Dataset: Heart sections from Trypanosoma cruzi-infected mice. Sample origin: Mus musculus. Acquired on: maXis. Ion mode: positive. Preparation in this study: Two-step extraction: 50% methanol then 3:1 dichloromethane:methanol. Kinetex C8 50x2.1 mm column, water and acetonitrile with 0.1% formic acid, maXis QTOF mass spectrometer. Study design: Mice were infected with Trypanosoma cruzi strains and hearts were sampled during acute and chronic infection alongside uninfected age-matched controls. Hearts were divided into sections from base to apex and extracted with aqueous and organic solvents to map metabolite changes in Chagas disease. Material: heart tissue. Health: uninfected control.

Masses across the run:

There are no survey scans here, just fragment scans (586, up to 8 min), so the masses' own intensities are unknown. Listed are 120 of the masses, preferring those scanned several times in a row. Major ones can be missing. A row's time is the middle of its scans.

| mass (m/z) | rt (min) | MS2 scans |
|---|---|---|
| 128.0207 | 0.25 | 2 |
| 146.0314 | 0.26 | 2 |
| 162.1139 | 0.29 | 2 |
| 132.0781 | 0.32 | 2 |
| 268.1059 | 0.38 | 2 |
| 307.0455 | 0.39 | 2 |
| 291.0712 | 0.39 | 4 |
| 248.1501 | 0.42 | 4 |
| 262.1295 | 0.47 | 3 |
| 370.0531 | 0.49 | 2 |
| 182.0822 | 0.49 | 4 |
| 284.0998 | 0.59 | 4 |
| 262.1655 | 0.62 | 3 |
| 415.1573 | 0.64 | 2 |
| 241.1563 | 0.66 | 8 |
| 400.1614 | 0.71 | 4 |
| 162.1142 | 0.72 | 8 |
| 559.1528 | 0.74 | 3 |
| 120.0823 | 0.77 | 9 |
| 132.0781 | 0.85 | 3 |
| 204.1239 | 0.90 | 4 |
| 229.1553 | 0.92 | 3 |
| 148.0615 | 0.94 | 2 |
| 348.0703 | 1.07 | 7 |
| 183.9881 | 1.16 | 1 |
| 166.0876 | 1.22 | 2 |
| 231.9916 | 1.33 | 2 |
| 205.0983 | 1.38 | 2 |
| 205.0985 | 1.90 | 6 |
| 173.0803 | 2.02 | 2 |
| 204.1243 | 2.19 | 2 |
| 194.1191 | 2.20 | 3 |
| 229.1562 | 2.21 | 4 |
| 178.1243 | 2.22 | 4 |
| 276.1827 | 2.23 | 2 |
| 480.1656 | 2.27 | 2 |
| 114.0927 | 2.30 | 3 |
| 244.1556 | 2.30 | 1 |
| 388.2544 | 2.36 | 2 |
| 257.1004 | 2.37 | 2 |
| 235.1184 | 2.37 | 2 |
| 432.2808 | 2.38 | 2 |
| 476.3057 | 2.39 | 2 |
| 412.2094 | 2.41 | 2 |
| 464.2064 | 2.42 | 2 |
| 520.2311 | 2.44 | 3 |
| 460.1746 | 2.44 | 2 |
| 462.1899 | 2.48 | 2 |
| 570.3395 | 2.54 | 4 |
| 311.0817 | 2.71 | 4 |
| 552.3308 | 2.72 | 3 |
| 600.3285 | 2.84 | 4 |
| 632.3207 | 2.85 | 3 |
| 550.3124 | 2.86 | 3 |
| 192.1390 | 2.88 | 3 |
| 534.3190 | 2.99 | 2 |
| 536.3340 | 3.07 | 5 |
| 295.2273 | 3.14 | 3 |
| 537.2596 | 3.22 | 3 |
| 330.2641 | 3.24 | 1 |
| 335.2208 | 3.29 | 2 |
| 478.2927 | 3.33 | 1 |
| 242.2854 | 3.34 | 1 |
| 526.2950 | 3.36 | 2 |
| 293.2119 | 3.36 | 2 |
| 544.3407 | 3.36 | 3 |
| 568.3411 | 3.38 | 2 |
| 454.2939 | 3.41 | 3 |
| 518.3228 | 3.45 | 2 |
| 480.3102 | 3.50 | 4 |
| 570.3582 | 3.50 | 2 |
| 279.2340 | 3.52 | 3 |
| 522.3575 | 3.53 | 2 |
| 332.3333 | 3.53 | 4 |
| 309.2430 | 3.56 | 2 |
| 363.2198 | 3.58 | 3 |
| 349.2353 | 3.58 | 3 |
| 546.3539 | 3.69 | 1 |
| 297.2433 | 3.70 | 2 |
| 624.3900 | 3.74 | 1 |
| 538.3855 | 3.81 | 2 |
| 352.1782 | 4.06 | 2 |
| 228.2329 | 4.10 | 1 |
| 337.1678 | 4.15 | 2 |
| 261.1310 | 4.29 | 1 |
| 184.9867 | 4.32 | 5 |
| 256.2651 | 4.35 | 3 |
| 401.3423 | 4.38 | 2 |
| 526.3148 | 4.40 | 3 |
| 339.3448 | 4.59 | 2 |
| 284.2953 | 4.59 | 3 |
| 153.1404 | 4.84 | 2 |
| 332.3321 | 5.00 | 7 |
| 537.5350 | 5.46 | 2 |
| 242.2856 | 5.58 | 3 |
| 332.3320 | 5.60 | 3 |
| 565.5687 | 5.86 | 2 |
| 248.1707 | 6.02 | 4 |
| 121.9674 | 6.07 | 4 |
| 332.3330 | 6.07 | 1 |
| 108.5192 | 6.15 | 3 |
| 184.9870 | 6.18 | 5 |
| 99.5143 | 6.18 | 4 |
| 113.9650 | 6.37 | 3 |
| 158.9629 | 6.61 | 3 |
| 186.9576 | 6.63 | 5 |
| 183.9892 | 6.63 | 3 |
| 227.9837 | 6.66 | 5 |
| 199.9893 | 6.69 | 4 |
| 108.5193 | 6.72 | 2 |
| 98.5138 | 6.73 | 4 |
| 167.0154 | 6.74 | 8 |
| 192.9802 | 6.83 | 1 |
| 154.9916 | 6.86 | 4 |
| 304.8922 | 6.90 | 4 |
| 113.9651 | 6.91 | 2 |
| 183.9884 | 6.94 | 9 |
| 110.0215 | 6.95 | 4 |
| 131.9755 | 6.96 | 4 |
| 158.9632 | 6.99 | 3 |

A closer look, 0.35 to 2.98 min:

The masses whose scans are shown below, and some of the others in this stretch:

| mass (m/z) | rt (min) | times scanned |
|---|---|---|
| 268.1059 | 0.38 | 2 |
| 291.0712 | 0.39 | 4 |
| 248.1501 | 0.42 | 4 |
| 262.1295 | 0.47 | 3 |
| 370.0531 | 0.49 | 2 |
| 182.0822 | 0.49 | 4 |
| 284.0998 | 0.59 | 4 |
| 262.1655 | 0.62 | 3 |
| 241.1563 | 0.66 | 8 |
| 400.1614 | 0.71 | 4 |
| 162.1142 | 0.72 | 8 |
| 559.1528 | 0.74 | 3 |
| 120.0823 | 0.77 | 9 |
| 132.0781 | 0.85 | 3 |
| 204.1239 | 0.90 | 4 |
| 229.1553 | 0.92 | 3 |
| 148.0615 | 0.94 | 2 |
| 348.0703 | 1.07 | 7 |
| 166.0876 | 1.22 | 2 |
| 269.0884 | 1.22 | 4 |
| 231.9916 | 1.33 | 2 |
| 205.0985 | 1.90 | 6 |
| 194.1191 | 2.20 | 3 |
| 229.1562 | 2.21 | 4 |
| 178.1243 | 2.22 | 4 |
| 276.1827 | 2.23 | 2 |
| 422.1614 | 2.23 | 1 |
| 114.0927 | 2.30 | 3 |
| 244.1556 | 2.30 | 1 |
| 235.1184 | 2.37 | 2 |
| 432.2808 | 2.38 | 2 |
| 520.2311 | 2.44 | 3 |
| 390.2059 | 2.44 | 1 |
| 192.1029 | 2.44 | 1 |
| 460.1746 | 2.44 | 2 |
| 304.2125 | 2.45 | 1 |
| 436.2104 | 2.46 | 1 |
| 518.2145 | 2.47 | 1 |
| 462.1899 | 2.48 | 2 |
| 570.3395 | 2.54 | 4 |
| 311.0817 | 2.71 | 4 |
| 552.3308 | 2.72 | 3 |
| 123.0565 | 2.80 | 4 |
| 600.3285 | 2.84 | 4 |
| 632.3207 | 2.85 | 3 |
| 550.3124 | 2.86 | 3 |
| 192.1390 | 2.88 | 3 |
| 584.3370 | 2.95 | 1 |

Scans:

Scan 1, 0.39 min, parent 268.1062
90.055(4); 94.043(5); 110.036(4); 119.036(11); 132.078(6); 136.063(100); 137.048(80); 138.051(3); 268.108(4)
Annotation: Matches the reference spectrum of Adenosine. Formula C10H13N5O4, ion [M+H]+, structure Nc1ncnc2c1ncn2C1OC(CO)C(O)C1O. Class: Nucleosides, nucleotides, and analogues / Purine nucleosides.
Peak formulas, by exact mass: 136.063 C5H6N5+ protonated adenine | 137.048 C5H5N4O+ (C5H9NO3 lost) | 268.108 precursor

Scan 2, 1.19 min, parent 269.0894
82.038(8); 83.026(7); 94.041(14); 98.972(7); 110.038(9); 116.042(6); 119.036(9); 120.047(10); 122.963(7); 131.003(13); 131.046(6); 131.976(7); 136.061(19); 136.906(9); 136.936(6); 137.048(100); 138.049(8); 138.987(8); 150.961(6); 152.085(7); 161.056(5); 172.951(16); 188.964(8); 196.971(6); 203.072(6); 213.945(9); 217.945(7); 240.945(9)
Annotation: Ion C10H13N4O5+, likely [M+H]+ of C10H12N4O5; structure open. Likely class: Purine nucleosides.
Peak formulas, by exact mass: 83.026 C3H3N2O+ (C7H10N2O4 lost) | 94.041 C4H4N3+ (C6H9NO5 lost) | 120.047 C7H6NO+ (C3H7N3O4 lost) | 131.046 C4H7N2O3+ (C6H6N2O2 lost) | 136.061 C4H10NO4+ (C6H3N3O lost) | 137.048 C5H5N4O+ (C5H8O4 lost) | 161.056 C5H9N2O4+ (C5H4N2O lost)
Possible structures for C10H12N4O5 [M+H]+ (probability): Inosine, O=c1nc[nH]c2c1ncn2C1OC(CO)C(O)C1O: 0.22 | Allopurinol riboside, OCC1OC(n2ncc3c(O)ncnc32)C(O)C1O: 0.14 | something else: 0.64

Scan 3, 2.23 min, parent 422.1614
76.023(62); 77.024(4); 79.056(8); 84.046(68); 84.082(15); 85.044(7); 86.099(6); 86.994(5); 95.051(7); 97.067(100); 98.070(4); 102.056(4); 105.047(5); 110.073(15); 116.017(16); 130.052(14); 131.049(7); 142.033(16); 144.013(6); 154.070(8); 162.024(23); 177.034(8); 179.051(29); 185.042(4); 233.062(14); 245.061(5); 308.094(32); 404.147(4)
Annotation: Ion C16H28N3O8S+, likely [M+H]+ of C16H27N3O8S; structure open. Likely class: Carboxylic acids and derivatives.
Peak formulas, by exact mass: 76.023 C2H6NS+ | 79.056 C6H7+ | 84.046 C4H6NO+ | 84.082 C5H10N+ | 86.099 C5H12N+ | 95.051 C6H7O+ | 97.067 C6H9O+ | 102.056 C4H8NO2+ | 105.047 C6H5N2+ | 110.073 C5H8N3+ | 116.017 C4H6NOS+ | 130.052 C5H8NO3+ | 142.033 C6H8NOS+ | 144.013 C5H6NO2S+ | 154.070 C8H12NS+ | 162.024 C5H8NO3S+ | 233.062 C8H13N2O4S+ (C8H15NO4 lost) | 245.061 C9H13N2O4S+ (C7H15NO4 lost)

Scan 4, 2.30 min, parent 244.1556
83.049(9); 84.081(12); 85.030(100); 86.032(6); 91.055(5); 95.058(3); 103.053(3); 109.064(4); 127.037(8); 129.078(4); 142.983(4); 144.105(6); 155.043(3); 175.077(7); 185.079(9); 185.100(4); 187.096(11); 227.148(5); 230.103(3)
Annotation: Composition C12H22NO4+; not identified further.
Peak formulas, by exact mass: 83.049 C5H7O+ (C7H15NO3 lost) | 84.081 C5H10N+ (C7H12O4 lost) | 85.030 C4H5O2+ (C8H17NO2 lost) | 91.055 C7H7+ | 144.105 C7H14NO2+ (C5H8O2 lost) | 187.096 C9H15O4+ (C3H7N lost)

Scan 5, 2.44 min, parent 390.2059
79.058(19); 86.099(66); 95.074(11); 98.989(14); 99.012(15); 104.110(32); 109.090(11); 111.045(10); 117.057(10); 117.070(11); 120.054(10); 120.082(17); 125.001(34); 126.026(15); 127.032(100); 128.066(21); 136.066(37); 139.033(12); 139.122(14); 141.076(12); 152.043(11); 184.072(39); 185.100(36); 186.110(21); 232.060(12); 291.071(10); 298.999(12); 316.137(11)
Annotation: Fragments with one fitting formula: 104.110 C5H14NO+, 86.099 C5H12N+. Formula: undetermined. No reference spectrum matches.

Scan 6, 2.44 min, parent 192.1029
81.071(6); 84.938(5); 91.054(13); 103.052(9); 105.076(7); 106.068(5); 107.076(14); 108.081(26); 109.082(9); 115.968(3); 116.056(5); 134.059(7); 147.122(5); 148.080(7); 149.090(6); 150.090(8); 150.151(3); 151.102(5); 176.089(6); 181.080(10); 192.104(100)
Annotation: Ion formula probably C11H14NO2+.

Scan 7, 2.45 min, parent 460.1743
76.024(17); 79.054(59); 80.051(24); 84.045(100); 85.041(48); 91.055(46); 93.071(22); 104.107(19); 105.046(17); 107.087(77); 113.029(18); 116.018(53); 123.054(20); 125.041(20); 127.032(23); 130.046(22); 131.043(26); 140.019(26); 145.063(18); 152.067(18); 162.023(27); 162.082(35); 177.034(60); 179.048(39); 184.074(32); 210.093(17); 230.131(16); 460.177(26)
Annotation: Ion formula probably C18H32NNaO9P+. Another ion of the same compound would help confirm this.
Peak formulas, by exact mass: 80.051 C5H6N+ | 84.045 C4H6NO+ | 91.055 C7H7+ | 93.071 C7H9+ | 104.107 C5H14NO+ | 107.087 C8H11+ | 140.019 C2H6NO6+ | 145.063 C8H10NaO+ | 460.177 precursor

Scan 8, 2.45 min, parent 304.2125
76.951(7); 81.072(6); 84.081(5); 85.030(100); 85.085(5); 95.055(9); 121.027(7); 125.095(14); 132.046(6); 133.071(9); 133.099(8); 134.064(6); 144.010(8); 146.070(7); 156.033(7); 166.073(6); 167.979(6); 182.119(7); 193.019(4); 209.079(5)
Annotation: Composition C15H30NO5+; not identified further. Likely class: Fatty Acyls. This scan alone may not settle the call.
Peak formulas, by exact mass: 81.072 C6H9+ | 84.081 C5H10N+ | 85.030 C4H5O2+ | 132.046 C8H6NO+ | 166.073 C5H12NO5+ (C10H18 lost)

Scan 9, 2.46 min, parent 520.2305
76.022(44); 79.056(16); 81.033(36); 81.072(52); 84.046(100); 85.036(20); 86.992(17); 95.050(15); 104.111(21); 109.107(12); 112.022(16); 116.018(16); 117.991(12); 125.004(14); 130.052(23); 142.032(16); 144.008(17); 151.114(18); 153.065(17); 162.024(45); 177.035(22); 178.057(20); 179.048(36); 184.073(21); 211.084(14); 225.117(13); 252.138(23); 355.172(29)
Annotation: Ion formula probably C22H38N3O9S+. Another ion of the same compound would help confirm this.
Peak formulas, by exact mass: 76.022 C2H6NS+ | 79.056 C6H7+ | 81.033 C5H5O+ | 81.072 C6H9+ | 84.046 C4H6NO+ | 86.992 C3H3OS+ | 95.050 C6H7O+ | 112.022 C5H6NS+ | 116.018 C4H6NOS+ | 130.052 C5H8NO3+ | 142.032 C6H8NOS+ | 151.114 C10H15O+ | 162.024 C5H8NO3S+ | 211.084 C7H15O7+ | 225.117 C9H21O4S+

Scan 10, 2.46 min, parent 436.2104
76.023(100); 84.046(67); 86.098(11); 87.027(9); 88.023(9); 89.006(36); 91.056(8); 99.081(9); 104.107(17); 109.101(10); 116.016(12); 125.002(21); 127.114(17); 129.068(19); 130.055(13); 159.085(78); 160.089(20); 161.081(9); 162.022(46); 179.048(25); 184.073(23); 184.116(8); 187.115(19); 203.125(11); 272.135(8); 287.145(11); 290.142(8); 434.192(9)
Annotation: Ion C18H34N3O7S+, likely [M+H]+ of C18H33N3O7S; structure open. Likely class: Carboxylic acids and derivatives.
Peak formulas, by exact mass: 76.023 C2H6NS+ | 84.046 C4H6NO+ | 86.098 C5H12N+ | 87.027 C4H7S+ | 88.023 C3H6NS+ | 89.006 C3H5OS+ | 91.056 C7H7+ | 99.081 C6H11O+ | 104.107 C5H14NO+ | 109.101 C8H13+ | 116.016 C4H6NOS+ | 127.114 C8H15O+ | 129.068 C5H9N2O2+ | 159.085 C8H15OS+ | 162.022 C5H8NO3S+ | 179.048 C8H7N2O3+ | 184.116 C10H18NS+ | 203.125 C9H19N2OS+ | 272.135 C13H22NO3S+ (C5H12N2O4 lost)
Possible structures for C18H33N3O7S [M+H]+ (probability): NC(CCC(=O)NC(CSCCCCCCCCO)C(=O)NCC(=O)O)C(=O)O (in silico): 0.07 | CCCCCC(O)CCSCC(NC(=O)CCC(N)C(=O)O)C(=O)NCC(=O)O (in silico): 0.03 | something else: 0.90

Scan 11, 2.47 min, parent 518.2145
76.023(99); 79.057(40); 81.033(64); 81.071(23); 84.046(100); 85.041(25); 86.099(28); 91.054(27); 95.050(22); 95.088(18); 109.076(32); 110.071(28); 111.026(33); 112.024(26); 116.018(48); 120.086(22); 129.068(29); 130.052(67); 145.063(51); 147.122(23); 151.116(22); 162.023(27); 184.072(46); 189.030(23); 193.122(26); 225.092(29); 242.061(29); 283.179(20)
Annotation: Fragments with one fitting formula: 95.088 C7H11+, 85.041 C3H5N2O+, 84.046 C4H6NO+, 81.071 C6H9+, 79.057 C6H7+. Formula: undetermined. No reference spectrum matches.

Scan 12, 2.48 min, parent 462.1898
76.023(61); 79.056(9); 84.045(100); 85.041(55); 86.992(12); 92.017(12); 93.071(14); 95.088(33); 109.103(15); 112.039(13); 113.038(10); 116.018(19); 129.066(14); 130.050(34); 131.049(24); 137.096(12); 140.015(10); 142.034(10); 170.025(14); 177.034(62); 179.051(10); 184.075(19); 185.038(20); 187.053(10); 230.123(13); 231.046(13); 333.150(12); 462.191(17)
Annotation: Ion C19H32N3O8S+, likely [M+H]+ of C19H31N3O8S; structure open.
Peak formulas, by exact mass: 76.023 C2H6NS+ | 79.056 C6H7+ | 84.045 C4H6NO+ | 85.041 C3H5N2O+ | 86.992 C3H3OS+ | 92.017 C2H6NOS+ | 93.071 C7H9+ | 95.088 C7H11+ | 109.103 C8H13+ | 112.039 C5H6NO2+ | 113.038 C9H5+ | 116.018 C4H6NOS+ | 129.066 C5H9N2O2+ | 130.050 C5H8NO3+ | 131.049 C9H7O+ | 187.053 C10H7N2O2+ | 230.123 C11H20NO2S+ | 333.150 C14H25N2O5S+ (C5H7NO3 lost) | 462.191 precursor

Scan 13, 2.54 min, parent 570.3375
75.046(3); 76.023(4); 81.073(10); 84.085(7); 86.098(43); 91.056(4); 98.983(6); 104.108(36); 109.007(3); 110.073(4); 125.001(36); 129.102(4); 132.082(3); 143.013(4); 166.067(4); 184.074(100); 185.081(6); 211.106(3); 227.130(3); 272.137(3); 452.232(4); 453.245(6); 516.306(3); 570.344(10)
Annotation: Fragments with one fitting formula: 104.108 C5H14NO+, 86.098 C5H12N+. Formula: undetermined. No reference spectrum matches.

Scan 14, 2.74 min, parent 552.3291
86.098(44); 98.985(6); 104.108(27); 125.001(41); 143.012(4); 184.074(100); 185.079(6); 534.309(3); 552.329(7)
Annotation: Tentatively the lipid PC 18:1;O (C26H50NO9P, [M+H]+).
Peak formulas, by exact mass: 86.098 C5H12N+ | 98.985 H4O4P+ | 104.108 C5H14NO+ | 125.001 C2H6O4P+ | 143.012 C2H8O5P+ | 184.074 C5H15NO4P+ | 552.329 precursor

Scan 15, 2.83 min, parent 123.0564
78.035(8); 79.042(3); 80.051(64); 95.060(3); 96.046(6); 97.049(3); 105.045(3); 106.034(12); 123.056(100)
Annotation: Likely Nicotinamide, NC(=O)c1cccnc1 (C6H6N2O, [M+H]+). Likely class: Pyridines and derivatives.
Peak formulas, by exact mass: 78.035 C5H4N+ (CH3NO lost) | 80.051 C5H6N+ (HNCO lost) | 95.060 C5H7N2+ (CO lost) | 96.046 C5H6NO+ (HCN lost) | 105.045 C6H5N2+ (H2O lost) | 123.056 precursor
Possible structures for C6H6N2O [M+H]+ (probability): Nicotinamide, NC(=O)c1cccnc1: 0.89 | something else: 0.11

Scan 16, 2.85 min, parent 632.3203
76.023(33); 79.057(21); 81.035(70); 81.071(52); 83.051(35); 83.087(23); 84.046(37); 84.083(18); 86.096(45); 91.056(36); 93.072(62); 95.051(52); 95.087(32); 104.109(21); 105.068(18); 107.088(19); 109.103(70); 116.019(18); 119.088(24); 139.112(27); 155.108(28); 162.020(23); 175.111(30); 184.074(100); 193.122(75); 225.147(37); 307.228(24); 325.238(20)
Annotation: Fragments with one fitting formula: 109.103 C8H13+, 107.088 C8H11+, 104.109 C5H14NO+, 93.072 C7H9+, 86.096 C5H12N+, 84.083 C5H10N+, 83.087 C6H11+, 81.071 C6H9+. Formula: undetermined. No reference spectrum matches.

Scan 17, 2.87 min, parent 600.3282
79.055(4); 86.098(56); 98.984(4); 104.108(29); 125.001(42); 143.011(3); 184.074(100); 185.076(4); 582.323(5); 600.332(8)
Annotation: Ion C30H51NO9P+, likely [M+H]+ of C30H50NO9P; structure open. Likely class: Glycerophospholipids.
Peak formulas, by exact mass: 79.055 C6H7+ | 86.098 C5H12N+ | 104.108 C5H14NO+ | 125.001 C2H6O4P+ | 184.074 C5H15NO4P+ | 582.323 C30H49NO8P+ (H2O lost) | 600.332 precursor

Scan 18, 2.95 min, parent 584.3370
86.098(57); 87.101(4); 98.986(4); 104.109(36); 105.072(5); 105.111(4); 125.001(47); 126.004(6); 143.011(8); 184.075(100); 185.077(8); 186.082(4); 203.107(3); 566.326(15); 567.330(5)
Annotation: Tentatively the lipid LPC 22:6;O (C30H50NO8P, [M+H]+).
Peak formulas, by exact mass: 86.098 C5H12N+ | 98.986 H4O4P+ | 104.109 C5H14NO+ | 105.072 C8H9+ | 125.001 C2H6O4P+ | 143.011 C2H8O5P+ | 184.075 C5H15NO4P+ | 566.326 C30H49NO7P+ (H2O lost)

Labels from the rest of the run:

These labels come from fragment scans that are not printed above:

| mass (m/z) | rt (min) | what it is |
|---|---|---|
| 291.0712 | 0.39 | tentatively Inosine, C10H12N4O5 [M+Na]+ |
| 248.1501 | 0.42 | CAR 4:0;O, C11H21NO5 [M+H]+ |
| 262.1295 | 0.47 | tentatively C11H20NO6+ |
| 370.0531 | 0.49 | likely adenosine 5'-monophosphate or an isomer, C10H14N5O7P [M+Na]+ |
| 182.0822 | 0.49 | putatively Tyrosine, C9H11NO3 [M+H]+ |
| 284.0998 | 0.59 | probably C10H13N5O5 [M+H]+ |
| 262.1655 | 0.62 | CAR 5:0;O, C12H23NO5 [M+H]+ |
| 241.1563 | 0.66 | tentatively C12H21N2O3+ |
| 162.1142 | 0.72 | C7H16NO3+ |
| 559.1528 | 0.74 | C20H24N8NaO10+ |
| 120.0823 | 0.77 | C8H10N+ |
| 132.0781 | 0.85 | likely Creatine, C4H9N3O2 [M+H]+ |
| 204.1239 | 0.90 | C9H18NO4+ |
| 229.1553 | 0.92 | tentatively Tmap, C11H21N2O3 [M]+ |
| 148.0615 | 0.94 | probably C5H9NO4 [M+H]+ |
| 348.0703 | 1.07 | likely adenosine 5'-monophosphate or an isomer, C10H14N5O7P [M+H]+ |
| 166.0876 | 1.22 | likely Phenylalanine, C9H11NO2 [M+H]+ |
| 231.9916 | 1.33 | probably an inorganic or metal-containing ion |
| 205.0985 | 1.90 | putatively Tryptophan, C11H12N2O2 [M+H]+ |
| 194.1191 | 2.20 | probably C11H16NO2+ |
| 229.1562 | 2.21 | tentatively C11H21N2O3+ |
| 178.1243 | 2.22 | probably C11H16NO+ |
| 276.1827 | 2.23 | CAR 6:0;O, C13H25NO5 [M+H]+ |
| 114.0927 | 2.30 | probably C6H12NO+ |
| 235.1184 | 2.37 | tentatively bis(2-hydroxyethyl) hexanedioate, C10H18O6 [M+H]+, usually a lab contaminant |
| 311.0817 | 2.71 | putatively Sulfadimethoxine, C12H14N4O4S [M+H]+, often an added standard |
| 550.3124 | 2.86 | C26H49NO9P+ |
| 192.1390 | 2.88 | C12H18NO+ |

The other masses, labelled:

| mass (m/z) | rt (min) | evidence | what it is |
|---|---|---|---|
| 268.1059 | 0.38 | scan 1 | putatively Adenosine, C10H13N5O4 [M+H]+ |
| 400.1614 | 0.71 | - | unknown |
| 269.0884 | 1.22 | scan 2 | probably C10H12N4O5 [M+H]+ |
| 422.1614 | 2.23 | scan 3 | probably C16H27N3O8S [M+H]+ |
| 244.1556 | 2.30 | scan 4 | C12H22NO4+ |
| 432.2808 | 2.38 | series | probably an ethoxylated polymer, in a series with steps of C2H4O |
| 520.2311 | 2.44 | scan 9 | tentatively C22H38N3O9S+ |
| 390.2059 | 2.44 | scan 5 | unknown |
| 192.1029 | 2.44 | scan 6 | tentatively C11H14NO2+ |
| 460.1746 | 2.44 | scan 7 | tentatively C18H32NNaO9P+ |
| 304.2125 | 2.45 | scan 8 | probably C15H30NO5+ |
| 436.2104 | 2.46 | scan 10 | probably C18H33N3O7S [M+H]+ |
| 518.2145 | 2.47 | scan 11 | unknown |
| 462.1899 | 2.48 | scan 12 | probably C19H31N3O8S [M+H]+ |
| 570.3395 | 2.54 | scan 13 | unknown |
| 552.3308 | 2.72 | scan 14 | tentatively PC 18:1;O, C26H50NO9P [M+H]+ |
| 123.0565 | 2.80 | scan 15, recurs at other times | likely Nicotinamide, C6H6N2O [M+H]+ (perhaps background, or a peak's tail) |
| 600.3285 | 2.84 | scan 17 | probably C30H50NO9P [M+H]+ |
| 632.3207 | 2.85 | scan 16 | unknown |
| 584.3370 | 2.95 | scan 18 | tentatively LPC 22:6;O, C30H50NO8P [M+H]+ |